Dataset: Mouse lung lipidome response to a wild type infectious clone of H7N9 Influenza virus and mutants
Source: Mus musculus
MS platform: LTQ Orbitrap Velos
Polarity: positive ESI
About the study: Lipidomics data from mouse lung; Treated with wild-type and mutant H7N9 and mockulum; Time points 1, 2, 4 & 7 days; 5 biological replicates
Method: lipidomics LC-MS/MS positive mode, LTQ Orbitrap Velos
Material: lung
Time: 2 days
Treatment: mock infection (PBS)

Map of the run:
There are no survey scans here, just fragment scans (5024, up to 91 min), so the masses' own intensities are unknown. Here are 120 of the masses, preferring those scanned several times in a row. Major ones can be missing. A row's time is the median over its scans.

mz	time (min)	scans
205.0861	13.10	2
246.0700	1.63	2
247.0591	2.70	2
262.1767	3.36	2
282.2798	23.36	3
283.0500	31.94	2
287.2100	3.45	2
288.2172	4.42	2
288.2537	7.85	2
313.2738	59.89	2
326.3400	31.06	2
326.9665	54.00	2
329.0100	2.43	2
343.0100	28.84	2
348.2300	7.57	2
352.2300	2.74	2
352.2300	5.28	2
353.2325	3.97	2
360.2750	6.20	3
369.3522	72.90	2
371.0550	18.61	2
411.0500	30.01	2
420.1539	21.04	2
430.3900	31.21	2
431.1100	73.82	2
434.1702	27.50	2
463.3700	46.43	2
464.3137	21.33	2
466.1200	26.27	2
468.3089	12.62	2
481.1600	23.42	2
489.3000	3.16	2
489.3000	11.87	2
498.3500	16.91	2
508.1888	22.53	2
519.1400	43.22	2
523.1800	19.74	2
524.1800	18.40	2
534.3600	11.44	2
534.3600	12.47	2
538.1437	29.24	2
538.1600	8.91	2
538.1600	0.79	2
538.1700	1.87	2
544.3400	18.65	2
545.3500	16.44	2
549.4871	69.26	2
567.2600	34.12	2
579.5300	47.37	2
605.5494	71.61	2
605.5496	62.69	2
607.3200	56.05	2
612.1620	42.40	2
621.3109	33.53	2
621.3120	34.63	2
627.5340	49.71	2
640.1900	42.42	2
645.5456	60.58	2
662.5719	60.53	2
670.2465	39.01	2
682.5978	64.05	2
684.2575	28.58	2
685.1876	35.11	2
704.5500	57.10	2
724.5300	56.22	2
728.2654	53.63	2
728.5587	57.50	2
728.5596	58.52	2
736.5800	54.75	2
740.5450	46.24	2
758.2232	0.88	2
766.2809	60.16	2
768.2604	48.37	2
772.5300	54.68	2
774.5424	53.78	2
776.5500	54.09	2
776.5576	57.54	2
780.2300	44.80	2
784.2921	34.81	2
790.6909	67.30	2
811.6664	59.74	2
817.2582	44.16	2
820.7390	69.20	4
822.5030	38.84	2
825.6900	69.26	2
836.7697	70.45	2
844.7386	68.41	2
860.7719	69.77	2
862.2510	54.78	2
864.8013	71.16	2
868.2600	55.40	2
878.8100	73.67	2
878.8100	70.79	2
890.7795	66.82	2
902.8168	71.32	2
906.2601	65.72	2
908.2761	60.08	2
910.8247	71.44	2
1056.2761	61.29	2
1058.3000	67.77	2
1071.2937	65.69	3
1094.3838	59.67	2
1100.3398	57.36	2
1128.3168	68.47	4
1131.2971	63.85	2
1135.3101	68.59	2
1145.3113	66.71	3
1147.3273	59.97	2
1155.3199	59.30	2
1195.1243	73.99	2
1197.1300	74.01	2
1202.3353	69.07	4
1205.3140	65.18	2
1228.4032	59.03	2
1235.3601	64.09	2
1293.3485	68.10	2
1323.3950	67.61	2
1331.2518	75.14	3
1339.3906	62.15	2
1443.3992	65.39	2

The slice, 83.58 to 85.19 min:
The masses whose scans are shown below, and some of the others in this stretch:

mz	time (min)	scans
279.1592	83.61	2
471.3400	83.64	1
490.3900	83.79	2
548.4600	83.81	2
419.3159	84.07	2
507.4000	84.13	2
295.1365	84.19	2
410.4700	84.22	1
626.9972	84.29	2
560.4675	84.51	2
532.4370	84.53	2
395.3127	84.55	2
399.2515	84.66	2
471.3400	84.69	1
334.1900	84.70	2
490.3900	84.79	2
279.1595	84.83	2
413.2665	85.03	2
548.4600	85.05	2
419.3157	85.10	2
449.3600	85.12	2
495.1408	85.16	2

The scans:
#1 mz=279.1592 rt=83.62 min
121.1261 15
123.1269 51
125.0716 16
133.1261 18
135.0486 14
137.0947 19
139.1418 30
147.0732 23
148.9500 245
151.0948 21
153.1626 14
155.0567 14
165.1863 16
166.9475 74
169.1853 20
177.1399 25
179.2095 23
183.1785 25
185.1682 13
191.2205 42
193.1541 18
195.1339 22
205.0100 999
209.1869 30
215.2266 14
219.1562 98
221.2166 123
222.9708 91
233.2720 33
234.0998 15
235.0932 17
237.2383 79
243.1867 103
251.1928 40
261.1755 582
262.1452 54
Ion formula C16H23O4+; adduct and structure open. This scan alone may not settle the call. Much of the strong signal is not assigned to this ion.

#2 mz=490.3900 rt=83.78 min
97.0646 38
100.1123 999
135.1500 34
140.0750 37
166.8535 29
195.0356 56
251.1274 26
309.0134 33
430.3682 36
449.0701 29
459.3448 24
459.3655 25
Tentative composition C30H52NO4+. This scan alone may not settle the call. (p = 0.74).
Peak assignments:
100.1123: C6H14N+

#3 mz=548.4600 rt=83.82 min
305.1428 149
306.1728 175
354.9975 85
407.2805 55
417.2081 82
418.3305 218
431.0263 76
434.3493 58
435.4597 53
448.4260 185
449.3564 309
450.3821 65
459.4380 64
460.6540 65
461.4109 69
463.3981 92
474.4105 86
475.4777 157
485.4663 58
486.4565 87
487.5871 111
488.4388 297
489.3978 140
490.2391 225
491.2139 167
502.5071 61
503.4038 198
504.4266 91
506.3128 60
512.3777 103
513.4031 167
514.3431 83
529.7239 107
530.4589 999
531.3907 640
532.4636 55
Neutral losses: C2H7N to 503.4038, C2H4O2 to 488.4388.

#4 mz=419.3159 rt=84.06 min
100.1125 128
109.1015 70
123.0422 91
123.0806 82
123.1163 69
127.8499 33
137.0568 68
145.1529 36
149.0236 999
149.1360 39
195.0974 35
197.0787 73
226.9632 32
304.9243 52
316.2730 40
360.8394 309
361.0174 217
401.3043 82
[M+H]+ of C26H42O4; a weak lead is Diisononyl phthalate, CC(C)CCCCCCOC(=O)c1ccccc1C(=O)OCCCCCCC(C)C or something close to it. (p = 0.50).
Peak assignments:
109.1015: C8H13+
123.0806: C8H11O+
123.1163: C9H15+
149.0236: C8H5O3+
401.3043: C26H41O3+ (H2O lost)

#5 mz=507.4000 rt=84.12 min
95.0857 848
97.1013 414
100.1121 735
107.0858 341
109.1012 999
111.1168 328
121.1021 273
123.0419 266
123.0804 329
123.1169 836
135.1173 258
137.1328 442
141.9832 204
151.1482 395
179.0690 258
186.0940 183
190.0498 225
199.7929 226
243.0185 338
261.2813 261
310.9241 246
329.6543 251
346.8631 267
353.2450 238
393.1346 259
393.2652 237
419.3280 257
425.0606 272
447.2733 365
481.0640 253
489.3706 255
Formula candidates: C26H55N2O7+, score 0.16. Small ions: 151.1482 C11H19+, 137.1328 C10H17+, 135.1173 C10H15+, 123.1169 C9H15+, 121.1021 C9H13+, 111.1168 C8H15+, 109.1012 C8H13+, 107.0858 C8H11+, 100.1121 C6H14N+, 97.1013 C7H13+, 95.0857 C7H11+.

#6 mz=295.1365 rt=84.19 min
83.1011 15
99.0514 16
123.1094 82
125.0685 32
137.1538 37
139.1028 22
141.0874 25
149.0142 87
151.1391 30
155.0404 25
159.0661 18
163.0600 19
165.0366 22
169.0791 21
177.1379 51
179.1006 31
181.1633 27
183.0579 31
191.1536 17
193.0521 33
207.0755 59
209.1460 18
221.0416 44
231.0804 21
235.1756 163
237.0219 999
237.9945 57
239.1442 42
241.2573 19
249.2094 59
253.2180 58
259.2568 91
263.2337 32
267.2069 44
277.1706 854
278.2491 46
Likely siloxane background ion. This scan alone may not settle the call. (p = 0.93)

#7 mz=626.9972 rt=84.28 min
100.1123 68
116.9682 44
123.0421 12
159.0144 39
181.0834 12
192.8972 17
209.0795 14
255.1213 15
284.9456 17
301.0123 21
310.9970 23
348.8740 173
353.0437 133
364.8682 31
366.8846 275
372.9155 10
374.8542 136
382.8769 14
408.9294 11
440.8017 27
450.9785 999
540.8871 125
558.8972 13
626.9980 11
Likely inorganic or metal-containing ion. (p = 0.80)

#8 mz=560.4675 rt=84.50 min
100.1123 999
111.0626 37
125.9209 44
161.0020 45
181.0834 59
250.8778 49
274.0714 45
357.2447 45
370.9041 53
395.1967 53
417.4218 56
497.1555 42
Tentative composition C35H62NO4+. (p = 0.67).
Peak assignments:
100.1123: C6H14N+

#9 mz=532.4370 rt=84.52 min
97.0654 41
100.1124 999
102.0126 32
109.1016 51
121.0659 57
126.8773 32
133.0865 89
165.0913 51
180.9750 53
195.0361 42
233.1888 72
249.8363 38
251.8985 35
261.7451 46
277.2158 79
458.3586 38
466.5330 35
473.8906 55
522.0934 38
Formula candidates: C33H58NO4+, score 0.72. If C33H58NO4+: fragments: 277.2158 C18H29O2+, 165.0913 C10H13O2+, 121.0659 C8H9O+, 109.1016 C8H13+, 100.1124 C6H14N+, 97.0654 C6H9O+.

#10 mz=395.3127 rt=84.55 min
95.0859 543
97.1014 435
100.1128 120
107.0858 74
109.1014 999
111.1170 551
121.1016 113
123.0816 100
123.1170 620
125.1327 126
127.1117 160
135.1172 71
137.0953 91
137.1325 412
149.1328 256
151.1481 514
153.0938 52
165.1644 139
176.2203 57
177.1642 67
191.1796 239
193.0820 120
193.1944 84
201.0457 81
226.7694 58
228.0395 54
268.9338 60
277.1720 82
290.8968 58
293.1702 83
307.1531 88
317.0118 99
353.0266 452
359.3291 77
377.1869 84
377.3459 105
Small ions: 165.1644 C12H21+, 151.1481 C11H19+, 149.1328 C11H17+, 137.1325 C10H17+, 135.1172 C10H15+, 127.1117 C8H15O+, 125.1327 C9H17+, 123.1170 C9H15+, 121.1016 C9H13+, 111.1170 C8H15+, 109.1014 C8H13+, 107.0858 C8H11+, 100.1128 C6H14N+, 97.1014 C7H13+, 95.0859 C7H11+.

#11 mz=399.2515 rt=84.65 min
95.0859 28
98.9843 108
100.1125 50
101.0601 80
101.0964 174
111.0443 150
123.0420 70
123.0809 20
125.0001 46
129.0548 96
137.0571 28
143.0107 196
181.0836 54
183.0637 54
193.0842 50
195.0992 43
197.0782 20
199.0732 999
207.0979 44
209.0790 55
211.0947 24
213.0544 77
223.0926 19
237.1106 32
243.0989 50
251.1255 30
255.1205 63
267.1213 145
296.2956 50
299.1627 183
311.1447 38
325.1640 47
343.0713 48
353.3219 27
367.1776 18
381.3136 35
[M+H]+ of C18H39O7P; probably Tri(butoxyethyl)phosphate, CCCCOCCOP(=O)(OCCOCCCC)OCCOCCCC or a near isomer. (p = 0.86). Likely class: Organic phosphoric acids and derivatives.
Chance of each structure for C18H39O7P [M+H]+:
Tri(butoxyethyl)phosphate, CCCCOCCOP(=O)(OCCOCCCC)OCCOCCCC (44%)
not listed (56%)
Peak assignments:
98.9843: H4O4P+
101.0601: C5H9O2+
101.0964: C6H13O+
111.0443: C6H7O2+
125.0001: C2H6O4P+
129.0548: C6H9O3+
143.0107: C2H8O5P+
199.0732: C6H16O5P+
243.0989: C8H20O6P+ (C10H20O lost)
299.1627: C12H28O6P+ (C6H12O lost)

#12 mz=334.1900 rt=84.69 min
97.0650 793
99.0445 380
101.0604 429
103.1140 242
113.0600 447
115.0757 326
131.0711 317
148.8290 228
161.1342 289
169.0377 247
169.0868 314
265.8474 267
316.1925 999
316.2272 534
Small ions: 169.0868 C9H13O3+, 131.0711 C6H11O3+, 115.0757 C6H11O2+, 113.0600 C6H9O2+, 101.0604 C5H9O2+, 99.0445 C5H7O2+, 97.0650 C6H9O+.

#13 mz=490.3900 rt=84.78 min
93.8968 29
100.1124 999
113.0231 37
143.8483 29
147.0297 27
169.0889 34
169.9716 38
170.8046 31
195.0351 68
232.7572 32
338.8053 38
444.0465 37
Tentative composition C30H52NO4+. (p = 0.66).
Peak assignments:
100.1124: C6H14N+

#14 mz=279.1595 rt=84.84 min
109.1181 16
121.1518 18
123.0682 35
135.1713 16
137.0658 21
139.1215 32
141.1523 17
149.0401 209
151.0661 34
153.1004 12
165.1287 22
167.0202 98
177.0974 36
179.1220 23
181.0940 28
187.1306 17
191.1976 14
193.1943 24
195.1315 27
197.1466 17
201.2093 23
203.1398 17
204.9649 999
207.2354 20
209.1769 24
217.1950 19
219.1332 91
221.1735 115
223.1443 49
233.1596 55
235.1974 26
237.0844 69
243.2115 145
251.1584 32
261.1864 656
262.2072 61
Ion formula C16H23O4+; adduct and structure open. This scan alone may not settle the call. Much of the strong signal is not assigned to this ion.

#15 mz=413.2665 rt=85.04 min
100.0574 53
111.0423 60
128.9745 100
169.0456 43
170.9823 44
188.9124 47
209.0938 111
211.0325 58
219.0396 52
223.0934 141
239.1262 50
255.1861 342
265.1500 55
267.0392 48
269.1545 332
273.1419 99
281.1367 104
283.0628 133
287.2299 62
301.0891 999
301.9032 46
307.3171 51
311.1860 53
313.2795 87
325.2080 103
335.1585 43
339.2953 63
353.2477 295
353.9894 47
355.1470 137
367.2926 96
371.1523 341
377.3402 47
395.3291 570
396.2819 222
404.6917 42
Tentative composition C24H38NaO4+.

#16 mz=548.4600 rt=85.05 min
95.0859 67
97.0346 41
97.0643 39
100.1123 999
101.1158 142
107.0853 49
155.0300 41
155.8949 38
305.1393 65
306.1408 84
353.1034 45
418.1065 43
Small ions: 100.1123 C6H14N+, 95.0859 C7H11+.

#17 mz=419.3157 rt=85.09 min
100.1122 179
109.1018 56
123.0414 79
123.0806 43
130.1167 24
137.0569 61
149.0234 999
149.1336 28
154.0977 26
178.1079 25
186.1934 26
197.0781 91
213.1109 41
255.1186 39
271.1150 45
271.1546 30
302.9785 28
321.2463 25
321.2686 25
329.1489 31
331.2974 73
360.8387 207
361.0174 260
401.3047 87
[M+H]+ of C26H42O4; a weak lead is Diisononyl phthalate, CC(C)CCCCCCOC(=O)c1ccccc1C(=O)OCCCCCCC(C)C or something close to it. (p = 0.55).
Chance of each structure for C26H42O4 [M+H]+:
Diisononyl phthalate, CC(C)CCCCCCOC(=O)c1ccccc1C(=O)OCCCCCCC(C)C (50%)
not listed (50%)
Peak assignments:
109.1018: C8H13+
123.0806: C8H11O+
149.0234: C8H5O3+
401.3047: C26H41O3+ (H2O lost)

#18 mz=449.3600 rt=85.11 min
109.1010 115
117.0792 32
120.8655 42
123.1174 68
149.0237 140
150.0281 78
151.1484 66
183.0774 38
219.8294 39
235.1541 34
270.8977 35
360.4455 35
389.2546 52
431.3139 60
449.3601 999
Small ions: 151.1484 C11H19+, 123.1174 C9H15+, 109.1010 C8H13+.

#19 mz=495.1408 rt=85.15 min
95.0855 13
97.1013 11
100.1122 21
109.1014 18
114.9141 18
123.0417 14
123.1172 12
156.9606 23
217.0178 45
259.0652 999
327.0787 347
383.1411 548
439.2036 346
Formula candidates: C20H28N2NaO9S+, score 0.08.

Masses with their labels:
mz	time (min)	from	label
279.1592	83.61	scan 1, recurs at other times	probably C16H23O4+ (the spectrum may be mixed) (perhaps background, or a peak's tail)
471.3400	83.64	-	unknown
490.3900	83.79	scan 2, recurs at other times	tentatively C30H52NO4+ (perhaps background, or a peak's tail)
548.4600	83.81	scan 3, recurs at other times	unknown (perhaps background, or a peak's tail)
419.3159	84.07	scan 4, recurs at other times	tentatively Diisononyl phthalate or an isomer, C26H42O4 [M+H]+, usually a lab contaminant (perhaps background, or a peak's tail)
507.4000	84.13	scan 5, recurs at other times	unknown (perhaps background, or a peak's tail)
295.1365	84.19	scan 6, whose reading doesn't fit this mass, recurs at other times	unknown (perhaps background, or a peak's tail)
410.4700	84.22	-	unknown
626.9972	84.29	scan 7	probably an inorganic or metal-containing ion
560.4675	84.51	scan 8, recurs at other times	tentatively C35H62NO4+ (perhaps background, or a peak's tail)
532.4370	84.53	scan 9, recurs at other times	unknown (perhaps background, or a peak's tail)
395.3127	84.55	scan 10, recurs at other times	unknown (perhaps background, or a peak's tail)
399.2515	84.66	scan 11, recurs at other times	likely Tri(butoxyethyl)phosphate or an isomer, C18H39O7P [M+H]+, usually a lab contaminant (perhaps background, or a peak's tail)
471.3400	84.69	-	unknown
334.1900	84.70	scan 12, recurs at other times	unknown (perhaps background, or a peak's tail)
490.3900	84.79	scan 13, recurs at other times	tentatively C30H52NO4+ (perhaps background, or a peak's tail)
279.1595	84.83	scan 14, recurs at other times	probably C16H23O4+ (the spectrum may be mixed) (perhaps background, or a peak's tail)
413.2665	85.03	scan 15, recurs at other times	tentatively C24H38NaO4+ (perhaps background, or a peak's tail)
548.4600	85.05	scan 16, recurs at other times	unknown (perhaps background, or a peak's tail)
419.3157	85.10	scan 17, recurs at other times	tentatively Diisononyl phthalate or an isomer, C26H42O4 [M+H]+, usually a lab contaminant (perhaps background, or a peak's tail)
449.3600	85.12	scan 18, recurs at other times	unknown (perhaps background, or a peak's tail)
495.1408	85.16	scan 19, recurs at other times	unknown (perhaps background, or a peak's tail)